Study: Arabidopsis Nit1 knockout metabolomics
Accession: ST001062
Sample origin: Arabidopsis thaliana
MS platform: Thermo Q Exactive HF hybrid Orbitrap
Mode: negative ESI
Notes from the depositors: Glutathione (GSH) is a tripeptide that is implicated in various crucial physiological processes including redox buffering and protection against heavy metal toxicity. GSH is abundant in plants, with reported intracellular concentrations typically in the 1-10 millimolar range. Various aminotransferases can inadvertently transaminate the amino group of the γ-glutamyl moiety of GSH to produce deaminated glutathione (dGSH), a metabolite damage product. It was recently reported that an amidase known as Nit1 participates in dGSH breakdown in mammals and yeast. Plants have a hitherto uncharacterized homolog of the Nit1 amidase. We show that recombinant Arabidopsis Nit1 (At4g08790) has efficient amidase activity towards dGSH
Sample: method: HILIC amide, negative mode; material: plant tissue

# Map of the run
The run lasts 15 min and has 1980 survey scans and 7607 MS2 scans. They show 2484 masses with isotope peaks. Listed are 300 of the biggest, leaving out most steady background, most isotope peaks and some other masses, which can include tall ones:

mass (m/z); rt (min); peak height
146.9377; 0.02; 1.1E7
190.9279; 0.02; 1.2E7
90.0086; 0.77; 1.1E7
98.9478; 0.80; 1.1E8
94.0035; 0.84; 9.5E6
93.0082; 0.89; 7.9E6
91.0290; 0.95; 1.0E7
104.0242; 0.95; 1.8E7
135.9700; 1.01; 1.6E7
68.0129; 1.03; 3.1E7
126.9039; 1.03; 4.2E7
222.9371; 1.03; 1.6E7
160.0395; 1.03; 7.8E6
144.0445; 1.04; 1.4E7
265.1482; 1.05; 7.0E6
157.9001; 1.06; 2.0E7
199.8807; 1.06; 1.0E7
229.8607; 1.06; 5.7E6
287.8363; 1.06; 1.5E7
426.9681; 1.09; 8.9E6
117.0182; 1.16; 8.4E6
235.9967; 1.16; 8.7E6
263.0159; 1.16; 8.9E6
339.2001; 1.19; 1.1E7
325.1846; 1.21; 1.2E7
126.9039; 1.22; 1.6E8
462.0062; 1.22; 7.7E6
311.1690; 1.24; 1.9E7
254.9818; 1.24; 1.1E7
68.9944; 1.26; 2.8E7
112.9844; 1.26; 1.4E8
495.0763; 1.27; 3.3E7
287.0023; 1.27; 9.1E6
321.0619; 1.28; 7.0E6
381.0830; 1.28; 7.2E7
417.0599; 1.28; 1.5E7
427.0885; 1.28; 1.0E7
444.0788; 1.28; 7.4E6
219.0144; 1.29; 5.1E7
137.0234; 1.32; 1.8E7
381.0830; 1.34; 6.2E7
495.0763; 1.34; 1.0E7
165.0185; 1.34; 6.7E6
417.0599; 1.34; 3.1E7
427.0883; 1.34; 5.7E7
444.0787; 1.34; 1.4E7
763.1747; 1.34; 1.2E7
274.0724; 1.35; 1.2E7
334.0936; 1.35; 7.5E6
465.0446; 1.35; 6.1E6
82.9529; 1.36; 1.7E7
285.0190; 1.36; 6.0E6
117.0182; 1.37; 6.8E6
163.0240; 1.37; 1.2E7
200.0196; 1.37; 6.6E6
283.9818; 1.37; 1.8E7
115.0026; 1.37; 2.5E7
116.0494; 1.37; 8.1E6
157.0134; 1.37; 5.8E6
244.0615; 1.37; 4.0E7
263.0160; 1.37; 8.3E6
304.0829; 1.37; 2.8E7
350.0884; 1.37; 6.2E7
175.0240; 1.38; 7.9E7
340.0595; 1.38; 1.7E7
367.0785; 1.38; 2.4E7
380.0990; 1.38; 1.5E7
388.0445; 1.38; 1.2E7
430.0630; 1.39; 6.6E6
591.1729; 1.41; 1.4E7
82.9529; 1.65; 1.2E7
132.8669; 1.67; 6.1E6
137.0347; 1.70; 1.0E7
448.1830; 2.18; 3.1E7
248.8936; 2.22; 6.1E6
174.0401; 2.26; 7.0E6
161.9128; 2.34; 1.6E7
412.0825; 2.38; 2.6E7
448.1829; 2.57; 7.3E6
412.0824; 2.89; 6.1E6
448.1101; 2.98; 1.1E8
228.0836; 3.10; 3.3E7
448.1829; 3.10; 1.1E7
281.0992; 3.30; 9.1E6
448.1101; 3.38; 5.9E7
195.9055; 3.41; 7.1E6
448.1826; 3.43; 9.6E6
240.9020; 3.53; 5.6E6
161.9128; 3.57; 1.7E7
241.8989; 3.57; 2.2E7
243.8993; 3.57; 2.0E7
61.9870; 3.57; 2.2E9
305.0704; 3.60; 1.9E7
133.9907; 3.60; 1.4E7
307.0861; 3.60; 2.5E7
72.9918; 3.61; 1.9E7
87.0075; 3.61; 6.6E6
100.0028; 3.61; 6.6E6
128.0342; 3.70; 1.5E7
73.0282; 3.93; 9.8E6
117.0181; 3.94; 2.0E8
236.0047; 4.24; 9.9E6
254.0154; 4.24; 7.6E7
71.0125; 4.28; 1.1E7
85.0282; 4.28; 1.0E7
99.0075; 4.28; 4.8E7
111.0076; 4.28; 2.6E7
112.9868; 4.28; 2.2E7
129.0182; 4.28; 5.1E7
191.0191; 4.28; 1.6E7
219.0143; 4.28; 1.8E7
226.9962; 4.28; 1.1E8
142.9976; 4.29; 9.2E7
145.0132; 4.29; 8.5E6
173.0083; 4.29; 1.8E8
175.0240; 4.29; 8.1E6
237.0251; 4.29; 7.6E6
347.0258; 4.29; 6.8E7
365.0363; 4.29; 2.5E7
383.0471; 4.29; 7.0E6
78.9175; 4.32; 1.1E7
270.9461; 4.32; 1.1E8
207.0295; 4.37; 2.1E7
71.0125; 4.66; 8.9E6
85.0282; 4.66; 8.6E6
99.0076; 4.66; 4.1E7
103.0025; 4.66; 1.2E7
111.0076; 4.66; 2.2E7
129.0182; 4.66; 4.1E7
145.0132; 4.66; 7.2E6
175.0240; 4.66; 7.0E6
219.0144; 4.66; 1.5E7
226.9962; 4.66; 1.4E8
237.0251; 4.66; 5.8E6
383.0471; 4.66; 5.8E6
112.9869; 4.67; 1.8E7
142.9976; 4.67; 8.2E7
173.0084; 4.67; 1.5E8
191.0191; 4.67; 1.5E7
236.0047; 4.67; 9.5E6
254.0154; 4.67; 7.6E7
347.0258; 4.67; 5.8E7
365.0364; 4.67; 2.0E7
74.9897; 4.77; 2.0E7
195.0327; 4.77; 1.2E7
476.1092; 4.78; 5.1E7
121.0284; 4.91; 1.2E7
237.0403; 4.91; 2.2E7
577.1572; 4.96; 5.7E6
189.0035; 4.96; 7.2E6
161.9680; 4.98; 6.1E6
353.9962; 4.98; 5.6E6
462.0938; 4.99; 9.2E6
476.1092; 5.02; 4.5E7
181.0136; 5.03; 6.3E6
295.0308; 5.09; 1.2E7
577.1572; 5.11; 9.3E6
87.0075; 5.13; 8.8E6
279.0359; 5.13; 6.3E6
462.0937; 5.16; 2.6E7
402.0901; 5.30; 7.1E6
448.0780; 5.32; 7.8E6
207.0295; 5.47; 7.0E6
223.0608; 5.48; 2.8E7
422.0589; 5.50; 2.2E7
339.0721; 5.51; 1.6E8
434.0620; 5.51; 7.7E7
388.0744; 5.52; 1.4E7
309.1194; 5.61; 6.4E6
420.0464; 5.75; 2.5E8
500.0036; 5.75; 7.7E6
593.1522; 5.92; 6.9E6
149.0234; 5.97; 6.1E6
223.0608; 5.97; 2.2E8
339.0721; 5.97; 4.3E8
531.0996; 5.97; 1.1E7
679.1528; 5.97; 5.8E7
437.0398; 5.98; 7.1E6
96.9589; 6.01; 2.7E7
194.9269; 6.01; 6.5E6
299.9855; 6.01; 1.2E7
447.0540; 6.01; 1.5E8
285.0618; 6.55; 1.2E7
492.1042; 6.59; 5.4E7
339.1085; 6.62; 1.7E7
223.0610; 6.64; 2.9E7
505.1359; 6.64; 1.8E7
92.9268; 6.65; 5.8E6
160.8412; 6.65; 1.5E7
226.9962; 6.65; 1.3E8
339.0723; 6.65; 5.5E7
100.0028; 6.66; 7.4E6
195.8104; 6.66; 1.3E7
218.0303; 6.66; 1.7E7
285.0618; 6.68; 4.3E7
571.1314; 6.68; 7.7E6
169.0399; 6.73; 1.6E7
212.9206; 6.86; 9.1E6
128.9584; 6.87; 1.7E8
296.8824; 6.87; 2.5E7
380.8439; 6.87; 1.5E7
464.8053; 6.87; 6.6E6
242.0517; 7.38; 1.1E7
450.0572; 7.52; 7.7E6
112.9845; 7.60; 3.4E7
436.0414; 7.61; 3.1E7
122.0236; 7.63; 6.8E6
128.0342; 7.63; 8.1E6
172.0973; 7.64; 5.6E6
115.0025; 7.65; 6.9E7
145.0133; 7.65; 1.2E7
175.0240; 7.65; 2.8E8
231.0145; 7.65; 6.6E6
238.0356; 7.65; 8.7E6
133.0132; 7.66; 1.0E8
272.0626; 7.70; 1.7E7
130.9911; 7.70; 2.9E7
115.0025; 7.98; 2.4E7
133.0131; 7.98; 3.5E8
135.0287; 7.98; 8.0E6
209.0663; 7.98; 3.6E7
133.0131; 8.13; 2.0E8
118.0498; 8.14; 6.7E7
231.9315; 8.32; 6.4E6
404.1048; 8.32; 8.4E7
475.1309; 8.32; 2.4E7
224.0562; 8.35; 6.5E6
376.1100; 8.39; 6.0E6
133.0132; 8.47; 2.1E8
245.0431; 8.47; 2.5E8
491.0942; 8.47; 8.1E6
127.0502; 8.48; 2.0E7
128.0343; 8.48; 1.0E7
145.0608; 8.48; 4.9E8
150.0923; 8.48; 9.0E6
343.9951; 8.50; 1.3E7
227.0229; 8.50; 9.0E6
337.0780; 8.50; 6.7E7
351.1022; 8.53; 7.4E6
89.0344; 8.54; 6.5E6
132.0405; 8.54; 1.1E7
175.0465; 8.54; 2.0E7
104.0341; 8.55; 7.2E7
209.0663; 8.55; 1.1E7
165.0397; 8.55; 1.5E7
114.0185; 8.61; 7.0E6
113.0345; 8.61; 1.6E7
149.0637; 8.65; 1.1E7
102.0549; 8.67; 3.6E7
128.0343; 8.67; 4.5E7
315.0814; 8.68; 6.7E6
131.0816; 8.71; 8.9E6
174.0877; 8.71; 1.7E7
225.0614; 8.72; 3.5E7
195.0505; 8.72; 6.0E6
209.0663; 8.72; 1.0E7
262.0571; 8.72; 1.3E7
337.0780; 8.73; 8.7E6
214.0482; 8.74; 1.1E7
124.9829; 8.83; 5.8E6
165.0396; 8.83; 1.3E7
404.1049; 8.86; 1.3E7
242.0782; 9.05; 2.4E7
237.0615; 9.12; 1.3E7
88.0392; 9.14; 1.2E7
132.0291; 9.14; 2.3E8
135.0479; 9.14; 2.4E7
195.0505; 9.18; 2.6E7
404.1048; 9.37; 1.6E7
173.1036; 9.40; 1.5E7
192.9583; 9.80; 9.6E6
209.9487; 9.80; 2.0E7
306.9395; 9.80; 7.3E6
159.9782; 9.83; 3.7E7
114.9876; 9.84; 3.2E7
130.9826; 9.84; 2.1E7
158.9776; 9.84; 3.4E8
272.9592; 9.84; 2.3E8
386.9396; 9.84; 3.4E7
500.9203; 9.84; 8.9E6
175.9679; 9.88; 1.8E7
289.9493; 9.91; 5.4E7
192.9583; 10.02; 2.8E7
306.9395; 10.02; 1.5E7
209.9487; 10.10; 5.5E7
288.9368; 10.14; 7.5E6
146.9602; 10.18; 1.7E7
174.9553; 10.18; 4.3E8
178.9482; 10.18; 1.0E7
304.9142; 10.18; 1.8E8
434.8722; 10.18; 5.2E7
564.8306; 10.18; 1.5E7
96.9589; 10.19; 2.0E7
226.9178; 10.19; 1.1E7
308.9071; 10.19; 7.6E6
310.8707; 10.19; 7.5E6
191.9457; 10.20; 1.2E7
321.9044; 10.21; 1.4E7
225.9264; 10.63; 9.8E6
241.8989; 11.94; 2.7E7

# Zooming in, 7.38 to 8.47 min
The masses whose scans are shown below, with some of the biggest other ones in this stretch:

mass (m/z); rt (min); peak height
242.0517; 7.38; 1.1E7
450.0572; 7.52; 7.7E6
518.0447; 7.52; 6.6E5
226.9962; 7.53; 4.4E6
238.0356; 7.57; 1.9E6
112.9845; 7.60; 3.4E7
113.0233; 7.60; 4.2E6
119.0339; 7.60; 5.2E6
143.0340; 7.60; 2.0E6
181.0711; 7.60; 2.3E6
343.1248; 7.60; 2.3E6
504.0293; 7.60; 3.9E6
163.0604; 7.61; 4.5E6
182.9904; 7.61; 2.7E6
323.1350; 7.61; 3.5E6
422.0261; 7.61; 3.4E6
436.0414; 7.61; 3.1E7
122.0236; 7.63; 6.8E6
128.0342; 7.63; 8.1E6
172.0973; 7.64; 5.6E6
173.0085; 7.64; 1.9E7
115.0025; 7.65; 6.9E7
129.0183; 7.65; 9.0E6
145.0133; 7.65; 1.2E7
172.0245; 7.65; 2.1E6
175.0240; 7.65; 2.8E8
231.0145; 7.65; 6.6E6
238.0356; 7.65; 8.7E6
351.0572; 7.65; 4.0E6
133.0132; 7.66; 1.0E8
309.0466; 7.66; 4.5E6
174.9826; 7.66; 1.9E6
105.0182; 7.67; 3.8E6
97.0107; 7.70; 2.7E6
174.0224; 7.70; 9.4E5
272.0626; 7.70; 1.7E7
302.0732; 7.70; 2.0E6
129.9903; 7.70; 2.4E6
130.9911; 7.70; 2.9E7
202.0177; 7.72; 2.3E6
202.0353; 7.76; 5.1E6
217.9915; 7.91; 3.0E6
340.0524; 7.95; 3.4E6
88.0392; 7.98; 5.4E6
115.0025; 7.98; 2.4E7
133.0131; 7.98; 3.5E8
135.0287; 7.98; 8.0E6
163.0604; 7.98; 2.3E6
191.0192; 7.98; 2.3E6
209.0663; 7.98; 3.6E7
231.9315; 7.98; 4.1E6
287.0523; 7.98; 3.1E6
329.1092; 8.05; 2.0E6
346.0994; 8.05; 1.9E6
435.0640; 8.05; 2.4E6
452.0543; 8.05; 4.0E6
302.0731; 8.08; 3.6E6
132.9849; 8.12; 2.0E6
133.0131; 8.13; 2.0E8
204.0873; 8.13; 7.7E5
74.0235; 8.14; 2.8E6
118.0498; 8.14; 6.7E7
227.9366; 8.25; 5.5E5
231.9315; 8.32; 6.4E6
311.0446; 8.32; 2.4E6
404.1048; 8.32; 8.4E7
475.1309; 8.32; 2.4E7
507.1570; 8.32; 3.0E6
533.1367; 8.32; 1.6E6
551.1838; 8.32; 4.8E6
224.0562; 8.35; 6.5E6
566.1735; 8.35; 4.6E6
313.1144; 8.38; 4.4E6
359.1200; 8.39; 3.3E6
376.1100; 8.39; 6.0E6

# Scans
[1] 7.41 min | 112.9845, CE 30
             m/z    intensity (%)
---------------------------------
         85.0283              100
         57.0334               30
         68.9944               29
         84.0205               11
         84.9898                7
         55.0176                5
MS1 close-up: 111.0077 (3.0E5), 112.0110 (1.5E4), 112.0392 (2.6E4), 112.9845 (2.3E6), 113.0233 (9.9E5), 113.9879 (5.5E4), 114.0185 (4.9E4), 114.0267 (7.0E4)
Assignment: Composition C2F3O2-; not identified further. Some main peaks are unassigned, so the spectrum may be mixed.

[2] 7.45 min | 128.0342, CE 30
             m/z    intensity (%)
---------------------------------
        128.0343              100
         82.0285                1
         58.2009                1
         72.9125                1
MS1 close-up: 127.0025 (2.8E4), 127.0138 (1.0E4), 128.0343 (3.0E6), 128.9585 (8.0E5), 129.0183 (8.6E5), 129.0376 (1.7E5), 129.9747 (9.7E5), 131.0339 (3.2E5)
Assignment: Composition C5H6NO3-; not identified further. A better scan would help confirm this.

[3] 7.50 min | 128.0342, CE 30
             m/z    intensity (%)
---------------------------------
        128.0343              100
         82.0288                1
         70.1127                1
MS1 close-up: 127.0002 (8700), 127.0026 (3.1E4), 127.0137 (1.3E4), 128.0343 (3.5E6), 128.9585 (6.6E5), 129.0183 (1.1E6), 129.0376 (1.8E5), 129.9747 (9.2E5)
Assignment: Composition C5H6NO3-; not identified further. Likely class: Carboxylic acids and derivatives. A better scan would help confirm this.

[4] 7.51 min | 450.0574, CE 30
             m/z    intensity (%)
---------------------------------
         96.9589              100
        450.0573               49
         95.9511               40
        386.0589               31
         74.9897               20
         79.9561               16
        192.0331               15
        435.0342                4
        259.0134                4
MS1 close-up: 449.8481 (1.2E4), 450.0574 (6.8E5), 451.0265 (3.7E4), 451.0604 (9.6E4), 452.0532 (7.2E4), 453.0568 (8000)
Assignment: [M-H]-, C13H25NO10S3, C1(O)C(O)C(CO)OC(SC(CCCCCS(C)=O)=NOS(=O)(=O)O)C1O, (Methylsulfinyl)pentyl glucosinolate [level 2]. Compound class: Organic oxygen compounds / Organooxygen compounds.

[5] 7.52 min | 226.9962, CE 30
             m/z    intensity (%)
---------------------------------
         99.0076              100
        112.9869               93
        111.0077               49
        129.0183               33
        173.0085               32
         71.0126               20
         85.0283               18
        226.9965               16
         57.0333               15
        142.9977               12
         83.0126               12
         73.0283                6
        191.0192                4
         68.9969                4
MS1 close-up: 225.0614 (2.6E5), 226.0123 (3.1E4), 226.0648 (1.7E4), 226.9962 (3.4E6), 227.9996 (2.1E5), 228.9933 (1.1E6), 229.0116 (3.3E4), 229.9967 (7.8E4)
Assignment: Ion C6H8ClO7-, likely [M-H]- of C6H9ClO7; structure open.
Candidates, with the chance of each:
O=C1OC(C(O)CO)C2(O)OC12O as [M+Cl]-, p=0.08
5-[(1S)-1,2-dihydroxyethyl]-4-hydroperoxyoxolane-2,3-dione, O=C1OC(C(O)CO)C(OO)C1=O as [M+Cl]-, p=0.07
5-[(1S)-1,2-dihydroxyethyl]-3,3-dihydroxyoxolane-2,4-dione, O=C1OC(C(O)CO)C(=O)C1(O)O as [M+Cl]-, p=0.06
O=C(O)C(O)C(O)C(Cl)C(O)C(=O)O as [M-H]- (in silico), p=0.04
something else, p=0.75

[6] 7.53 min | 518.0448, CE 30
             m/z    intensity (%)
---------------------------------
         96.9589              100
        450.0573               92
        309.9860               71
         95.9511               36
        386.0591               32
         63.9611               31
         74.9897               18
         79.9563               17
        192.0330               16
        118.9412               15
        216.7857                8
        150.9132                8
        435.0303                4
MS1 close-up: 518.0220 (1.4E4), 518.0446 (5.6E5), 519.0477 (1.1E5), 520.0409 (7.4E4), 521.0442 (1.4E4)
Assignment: Comes out with scan 4, and together they fit one molecule, C13H25NO10S3, as [M-H]- there and [M-H+HCOONa]- here. The ion is then C14H25NNaO12S3-.

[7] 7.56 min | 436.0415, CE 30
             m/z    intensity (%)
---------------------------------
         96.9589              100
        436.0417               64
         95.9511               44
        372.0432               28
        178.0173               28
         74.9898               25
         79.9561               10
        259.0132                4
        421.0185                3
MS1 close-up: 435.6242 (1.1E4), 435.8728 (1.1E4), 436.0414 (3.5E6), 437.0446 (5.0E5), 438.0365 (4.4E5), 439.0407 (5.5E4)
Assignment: Putatively Glucoraphanin (C12H23NO10S3, [M-H]-): CS(=O)CCCCC(=NOS(=O)(=O)O)SC1OC(CO)C(O)C(O)C1O

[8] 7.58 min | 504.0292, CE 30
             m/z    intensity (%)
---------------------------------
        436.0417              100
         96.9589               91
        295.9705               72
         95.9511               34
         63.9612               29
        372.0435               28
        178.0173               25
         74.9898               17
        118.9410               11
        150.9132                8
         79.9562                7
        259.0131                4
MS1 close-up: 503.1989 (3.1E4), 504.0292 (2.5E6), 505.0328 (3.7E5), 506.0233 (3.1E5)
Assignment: Appears at about the same time as scan 7, and the two masses fit one molecule, C12H23NO10S3, as [M-H]- there and [M-H+HCOONa]- here. That would make the ion C13H23NNaO12S3-.

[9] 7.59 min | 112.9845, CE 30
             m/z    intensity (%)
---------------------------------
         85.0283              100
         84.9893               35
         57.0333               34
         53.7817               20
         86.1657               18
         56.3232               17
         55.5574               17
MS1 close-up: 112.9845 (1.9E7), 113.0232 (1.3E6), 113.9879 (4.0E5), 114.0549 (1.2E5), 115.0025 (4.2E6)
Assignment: Composition C2F3O2-; not identified further. Some main peaks are unassigned, so the spectrum may be mixed.

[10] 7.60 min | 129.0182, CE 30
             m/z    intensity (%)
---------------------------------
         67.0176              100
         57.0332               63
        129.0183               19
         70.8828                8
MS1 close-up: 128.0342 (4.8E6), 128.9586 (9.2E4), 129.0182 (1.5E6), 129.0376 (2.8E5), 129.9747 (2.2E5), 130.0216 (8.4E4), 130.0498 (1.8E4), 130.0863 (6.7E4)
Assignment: Composition C5H5O4-; not identified further. A better scan would help confirm this.

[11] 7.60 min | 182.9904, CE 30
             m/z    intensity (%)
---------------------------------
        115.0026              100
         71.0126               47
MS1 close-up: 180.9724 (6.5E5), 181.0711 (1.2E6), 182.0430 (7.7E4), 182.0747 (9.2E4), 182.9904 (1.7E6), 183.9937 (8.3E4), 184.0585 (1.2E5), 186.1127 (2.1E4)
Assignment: Ion formula probably C5H4NaO6-. This ion alone may not settle the call.

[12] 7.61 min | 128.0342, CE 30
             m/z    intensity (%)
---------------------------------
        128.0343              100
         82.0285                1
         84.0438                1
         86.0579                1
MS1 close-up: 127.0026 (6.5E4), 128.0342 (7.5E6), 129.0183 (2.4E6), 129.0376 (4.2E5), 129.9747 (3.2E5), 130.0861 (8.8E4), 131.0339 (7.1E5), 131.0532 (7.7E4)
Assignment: Ion formula probably C5H6NO3-. A better scan would help confirm this.

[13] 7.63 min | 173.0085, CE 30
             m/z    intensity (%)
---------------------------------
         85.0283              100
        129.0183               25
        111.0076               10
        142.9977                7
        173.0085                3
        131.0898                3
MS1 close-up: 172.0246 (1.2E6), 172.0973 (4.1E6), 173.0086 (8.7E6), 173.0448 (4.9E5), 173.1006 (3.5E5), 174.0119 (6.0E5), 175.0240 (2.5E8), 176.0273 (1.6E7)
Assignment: [M-H]- of C6H6O6, probably Aconitic acid, O=C(O)C=C(CC(=O)O)C(=O)O. Likely class: Carboxylic acids and derivatives.
Candidates for C6H6O6 [M-H]-, with the chance of each:
Aconitic acid, O=C(O)C=C(CC(=O)O)C(=O)O, p=0.87
something else, p=0.13

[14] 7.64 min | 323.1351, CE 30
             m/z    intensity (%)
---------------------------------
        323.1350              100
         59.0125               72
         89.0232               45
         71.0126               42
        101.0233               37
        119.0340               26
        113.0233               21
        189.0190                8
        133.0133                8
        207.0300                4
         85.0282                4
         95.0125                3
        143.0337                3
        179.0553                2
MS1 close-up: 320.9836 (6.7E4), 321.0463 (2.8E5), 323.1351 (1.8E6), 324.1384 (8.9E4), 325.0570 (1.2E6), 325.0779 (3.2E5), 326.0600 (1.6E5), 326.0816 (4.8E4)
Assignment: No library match. Tentative formulas, best first: C13H23O9- 0.85.

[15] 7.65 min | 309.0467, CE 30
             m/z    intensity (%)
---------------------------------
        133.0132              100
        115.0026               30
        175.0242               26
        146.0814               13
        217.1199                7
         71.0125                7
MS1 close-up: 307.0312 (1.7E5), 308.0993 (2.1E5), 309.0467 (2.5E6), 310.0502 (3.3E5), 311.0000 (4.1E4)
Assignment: Ion formula probably C10H13O11-.

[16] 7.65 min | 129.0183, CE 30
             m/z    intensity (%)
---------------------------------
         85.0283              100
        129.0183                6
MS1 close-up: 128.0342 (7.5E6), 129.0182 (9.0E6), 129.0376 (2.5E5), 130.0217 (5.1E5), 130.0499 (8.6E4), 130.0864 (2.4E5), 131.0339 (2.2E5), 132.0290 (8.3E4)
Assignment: Composition C5H5O4-; not identified further. A better scan would help confirm this.

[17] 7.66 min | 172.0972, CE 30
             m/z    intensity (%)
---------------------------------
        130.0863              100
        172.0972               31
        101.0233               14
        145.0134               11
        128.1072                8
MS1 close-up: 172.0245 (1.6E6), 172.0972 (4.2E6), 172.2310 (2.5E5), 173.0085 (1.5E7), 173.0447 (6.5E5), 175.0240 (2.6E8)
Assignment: Tentatively N-acetyl-l-leucine, CC(=O)NC(CC(C)C)C(=O)O or a related isomer (C8H15NO3, [M-H]-).

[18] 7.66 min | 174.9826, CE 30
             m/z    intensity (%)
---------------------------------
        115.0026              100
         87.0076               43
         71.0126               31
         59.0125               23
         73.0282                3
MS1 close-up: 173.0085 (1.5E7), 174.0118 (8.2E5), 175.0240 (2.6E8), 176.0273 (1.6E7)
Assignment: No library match. No formula scored well. The spectrum may be mixed.

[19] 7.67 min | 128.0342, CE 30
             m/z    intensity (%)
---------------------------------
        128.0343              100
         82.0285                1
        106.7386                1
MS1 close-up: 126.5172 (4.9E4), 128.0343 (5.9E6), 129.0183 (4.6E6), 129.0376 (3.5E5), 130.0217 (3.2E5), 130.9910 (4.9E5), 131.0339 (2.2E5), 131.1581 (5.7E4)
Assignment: Composition C5H6NO3-; not identified further. A better scan would help confirm this.

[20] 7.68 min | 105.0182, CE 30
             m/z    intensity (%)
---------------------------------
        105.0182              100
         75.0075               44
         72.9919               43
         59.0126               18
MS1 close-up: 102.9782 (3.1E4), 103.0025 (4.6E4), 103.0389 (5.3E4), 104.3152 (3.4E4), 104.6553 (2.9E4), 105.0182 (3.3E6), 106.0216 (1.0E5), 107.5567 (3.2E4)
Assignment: Ion formula probably C3H5O4-.

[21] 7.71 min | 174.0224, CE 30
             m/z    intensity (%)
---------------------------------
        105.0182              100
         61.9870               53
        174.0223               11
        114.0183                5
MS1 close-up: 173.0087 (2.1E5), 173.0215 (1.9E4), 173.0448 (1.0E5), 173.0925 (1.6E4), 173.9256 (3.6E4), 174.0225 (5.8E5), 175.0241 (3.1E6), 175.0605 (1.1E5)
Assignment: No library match. No formula scored well.

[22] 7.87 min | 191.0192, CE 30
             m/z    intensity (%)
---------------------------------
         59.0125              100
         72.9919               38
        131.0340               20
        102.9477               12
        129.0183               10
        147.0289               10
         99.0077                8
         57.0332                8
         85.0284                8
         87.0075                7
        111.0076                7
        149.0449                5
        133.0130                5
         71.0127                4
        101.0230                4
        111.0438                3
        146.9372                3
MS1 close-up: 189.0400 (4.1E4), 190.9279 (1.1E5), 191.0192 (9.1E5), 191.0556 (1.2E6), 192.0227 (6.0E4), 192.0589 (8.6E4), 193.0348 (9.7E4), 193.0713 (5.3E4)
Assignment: Ion formula probably C6H7O7-. The spectrum may be mixed.

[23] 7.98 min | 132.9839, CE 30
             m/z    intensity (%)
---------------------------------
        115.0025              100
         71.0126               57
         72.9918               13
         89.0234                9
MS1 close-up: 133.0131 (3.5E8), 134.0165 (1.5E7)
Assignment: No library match. No formula scored well. The spectrum may be mixed.

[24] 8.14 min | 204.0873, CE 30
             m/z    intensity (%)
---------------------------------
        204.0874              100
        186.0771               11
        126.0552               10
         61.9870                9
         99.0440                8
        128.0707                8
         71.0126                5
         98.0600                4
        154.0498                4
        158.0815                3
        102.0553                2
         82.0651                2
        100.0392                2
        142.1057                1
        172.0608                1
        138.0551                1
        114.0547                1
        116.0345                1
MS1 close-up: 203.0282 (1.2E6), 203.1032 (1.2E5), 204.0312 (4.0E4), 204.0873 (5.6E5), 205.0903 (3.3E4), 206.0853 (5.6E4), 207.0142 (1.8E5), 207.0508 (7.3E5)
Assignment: Composition C8H14NO5-; not identified further.

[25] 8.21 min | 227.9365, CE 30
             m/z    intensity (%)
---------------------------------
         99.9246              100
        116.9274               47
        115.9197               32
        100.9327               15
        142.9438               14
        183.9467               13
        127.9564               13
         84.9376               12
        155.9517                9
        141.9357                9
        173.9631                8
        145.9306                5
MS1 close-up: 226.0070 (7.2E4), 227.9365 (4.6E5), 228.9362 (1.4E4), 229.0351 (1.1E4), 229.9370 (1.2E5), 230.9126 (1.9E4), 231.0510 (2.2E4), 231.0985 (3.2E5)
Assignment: Reads as inorganic or metal-containing ion.

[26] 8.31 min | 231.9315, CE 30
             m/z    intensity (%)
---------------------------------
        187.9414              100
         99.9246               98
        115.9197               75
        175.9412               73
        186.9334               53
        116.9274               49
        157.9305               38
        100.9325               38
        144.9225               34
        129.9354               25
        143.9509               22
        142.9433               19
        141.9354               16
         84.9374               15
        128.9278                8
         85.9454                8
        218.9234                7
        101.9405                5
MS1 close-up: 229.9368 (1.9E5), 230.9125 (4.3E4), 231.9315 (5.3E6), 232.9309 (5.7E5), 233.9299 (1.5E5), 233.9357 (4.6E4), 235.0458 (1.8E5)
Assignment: Reads as inorganic or metal-containing ion.

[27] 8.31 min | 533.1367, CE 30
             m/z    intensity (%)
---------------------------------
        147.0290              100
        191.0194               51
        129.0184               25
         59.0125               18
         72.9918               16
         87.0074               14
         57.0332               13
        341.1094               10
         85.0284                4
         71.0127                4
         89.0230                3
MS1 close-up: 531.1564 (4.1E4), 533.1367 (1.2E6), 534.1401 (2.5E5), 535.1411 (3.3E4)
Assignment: Ion C18H29O18-, likely [M-H]- of C18H30O18; structure open.

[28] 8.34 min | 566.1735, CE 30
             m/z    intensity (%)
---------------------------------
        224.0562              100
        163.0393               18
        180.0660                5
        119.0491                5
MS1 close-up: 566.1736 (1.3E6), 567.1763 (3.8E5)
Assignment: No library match. No formula scored well.

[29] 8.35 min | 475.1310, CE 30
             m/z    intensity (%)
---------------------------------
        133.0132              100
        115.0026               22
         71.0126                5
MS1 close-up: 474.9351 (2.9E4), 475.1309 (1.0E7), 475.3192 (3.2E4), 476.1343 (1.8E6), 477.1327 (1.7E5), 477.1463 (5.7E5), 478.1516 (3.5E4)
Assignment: Ion formula probably C16H27O16-.

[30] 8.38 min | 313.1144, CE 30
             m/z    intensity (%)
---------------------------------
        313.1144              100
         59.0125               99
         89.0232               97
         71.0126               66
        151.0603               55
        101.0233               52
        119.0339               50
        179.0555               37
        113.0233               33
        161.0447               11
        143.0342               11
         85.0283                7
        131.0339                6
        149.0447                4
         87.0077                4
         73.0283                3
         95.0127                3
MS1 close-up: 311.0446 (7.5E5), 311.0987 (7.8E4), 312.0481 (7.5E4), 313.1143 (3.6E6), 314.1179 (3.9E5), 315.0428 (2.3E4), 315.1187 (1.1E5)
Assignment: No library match. Tentative formulas, best first: C11H21O10- 0.85. Losses from the precursor: C6H10O5 to 151.0603.

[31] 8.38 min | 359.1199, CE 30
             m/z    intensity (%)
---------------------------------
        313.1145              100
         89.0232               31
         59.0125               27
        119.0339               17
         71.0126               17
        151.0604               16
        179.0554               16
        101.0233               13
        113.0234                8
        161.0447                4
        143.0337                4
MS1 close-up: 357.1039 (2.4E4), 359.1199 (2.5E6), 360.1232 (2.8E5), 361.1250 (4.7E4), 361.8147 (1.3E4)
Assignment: Composition C12H23O12-; not identified further.

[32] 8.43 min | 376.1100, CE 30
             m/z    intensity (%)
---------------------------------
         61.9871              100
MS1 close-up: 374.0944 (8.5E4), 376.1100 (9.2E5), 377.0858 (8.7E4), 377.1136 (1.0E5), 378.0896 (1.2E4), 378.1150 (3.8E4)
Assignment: Appears at about the same time as scan 31, and together they fit one molecule, C11H22O10, as [M+HCOO]- there and [M+NO3]- here. The ion is then C11H22NO13-.

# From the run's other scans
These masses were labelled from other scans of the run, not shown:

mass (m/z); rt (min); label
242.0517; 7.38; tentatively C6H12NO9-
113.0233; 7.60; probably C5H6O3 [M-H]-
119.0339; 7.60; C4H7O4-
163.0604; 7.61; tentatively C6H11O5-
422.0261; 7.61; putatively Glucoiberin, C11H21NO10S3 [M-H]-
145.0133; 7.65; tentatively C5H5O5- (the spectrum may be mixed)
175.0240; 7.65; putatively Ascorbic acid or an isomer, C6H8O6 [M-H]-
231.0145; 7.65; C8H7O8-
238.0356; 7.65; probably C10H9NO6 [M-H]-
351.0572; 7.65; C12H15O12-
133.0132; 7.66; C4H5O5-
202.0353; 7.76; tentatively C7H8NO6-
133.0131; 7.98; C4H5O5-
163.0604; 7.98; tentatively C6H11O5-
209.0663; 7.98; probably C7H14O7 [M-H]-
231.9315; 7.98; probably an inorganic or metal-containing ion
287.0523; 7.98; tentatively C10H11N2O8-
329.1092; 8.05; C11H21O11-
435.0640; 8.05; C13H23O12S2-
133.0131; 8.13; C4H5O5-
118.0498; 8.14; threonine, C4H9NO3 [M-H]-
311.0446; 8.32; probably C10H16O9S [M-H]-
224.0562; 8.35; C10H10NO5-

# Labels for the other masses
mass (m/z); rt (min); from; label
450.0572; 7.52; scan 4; putatively (Methylsulfinyl)pentyl glucosinolate, C13H25NO10S3 [M-H]-
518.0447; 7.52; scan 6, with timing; probably [M-H+HCOONa]- of the molecule that gives 450.0572 (putatively (Methylsulfinyl)pentyl glucosinolate)
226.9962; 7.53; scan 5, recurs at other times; probably C6H9ClO7 [M-H]- (perhaps background, or a peak's tail)
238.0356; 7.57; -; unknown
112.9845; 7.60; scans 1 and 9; probably C2F3O2- (the spectrum may be mixed)
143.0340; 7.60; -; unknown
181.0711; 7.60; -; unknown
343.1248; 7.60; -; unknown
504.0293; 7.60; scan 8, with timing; probably [M-H+HCOONa]- of the molecule that gives 436.0414 (putatively Glucoraphanin)
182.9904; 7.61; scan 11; tentatively C5H4NaO6-
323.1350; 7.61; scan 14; unknown
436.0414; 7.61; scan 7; putatively Glucoraphanin, C12H23NO10S3 [M-H]-
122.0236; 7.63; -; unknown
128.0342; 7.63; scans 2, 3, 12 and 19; probably C5H6NO3-
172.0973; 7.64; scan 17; tentatively N-acetyl-l-leucine or an isomer, C8H15NO3 [M-H]-
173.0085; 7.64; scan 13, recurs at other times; likely Aconitic acid, C6H6O6 [M-H]- (perhaps background, or a peak's tail)
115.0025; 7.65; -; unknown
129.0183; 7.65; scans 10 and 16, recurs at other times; probably C5H5O4- (perhaps background, or a peak's tail)
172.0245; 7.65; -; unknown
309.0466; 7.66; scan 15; tentatively C10H13O11-
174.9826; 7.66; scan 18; unknown
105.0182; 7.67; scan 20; tentatively C3H5O4-
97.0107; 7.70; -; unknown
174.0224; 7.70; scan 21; unknown
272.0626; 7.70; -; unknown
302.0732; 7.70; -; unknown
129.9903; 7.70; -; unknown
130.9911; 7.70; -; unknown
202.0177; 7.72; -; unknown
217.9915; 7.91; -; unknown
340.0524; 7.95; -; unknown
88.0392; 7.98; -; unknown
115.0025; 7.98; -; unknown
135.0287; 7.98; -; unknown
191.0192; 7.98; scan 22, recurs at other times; tentatively C6H7O7- (the spectrum may be mixed) (perhaps background, or a peak's tail)
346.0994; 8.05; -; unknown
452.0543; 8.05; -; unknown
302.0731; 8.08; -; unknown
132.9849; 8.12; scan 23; unknown
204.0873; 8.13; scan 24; C8H14NO5-
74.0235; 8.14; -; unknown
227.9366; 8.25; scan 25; probably an inorganic or metal-containing ion
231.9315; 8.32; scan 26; probably an inorganic or metal-containing ion
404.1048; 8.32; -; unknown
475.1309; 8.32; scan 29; tentatively C16H27O16-
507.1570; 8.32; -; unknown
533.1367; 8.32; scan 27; probably C18H30O18 [M-H]-
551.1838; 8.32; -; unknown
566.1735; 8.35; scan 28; unknown
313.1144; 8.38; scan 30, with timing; probably [M-H]- of the molecule that gives 359.1200 (C11H22O10)
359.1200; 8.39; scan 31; C12H23O12-, which with 313.1144 and 376.1100 fits [M+HCOO]- of C11H22O10
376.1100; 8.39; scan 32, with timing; probably [M+NO3]- of the molecule that gives 359.1200 (C11H22O10)

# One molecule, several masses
- At 7.52 min, 2 masses probably come from one molecule, putatively (Methylsulfinyl)pentyl glucosinolate (C13H25NO10S3): 450.0572 [M-H]- and 518.0447 [M-H+HCOONa]-.
- At 7.61 min, 2 masses probably come from one molecule, putatively Glucoraphanin (C12H23NO10S3): 436.0414 [M-H]- and 504.0293 [M-H+HCOONa]-.
- At 8.39 min, 3 masses probably come from one molecule, C11H22O10: 359.1200 [M+HCOO]-, 313.1144 [M-H]- and 376.1100 [M+NO3]-.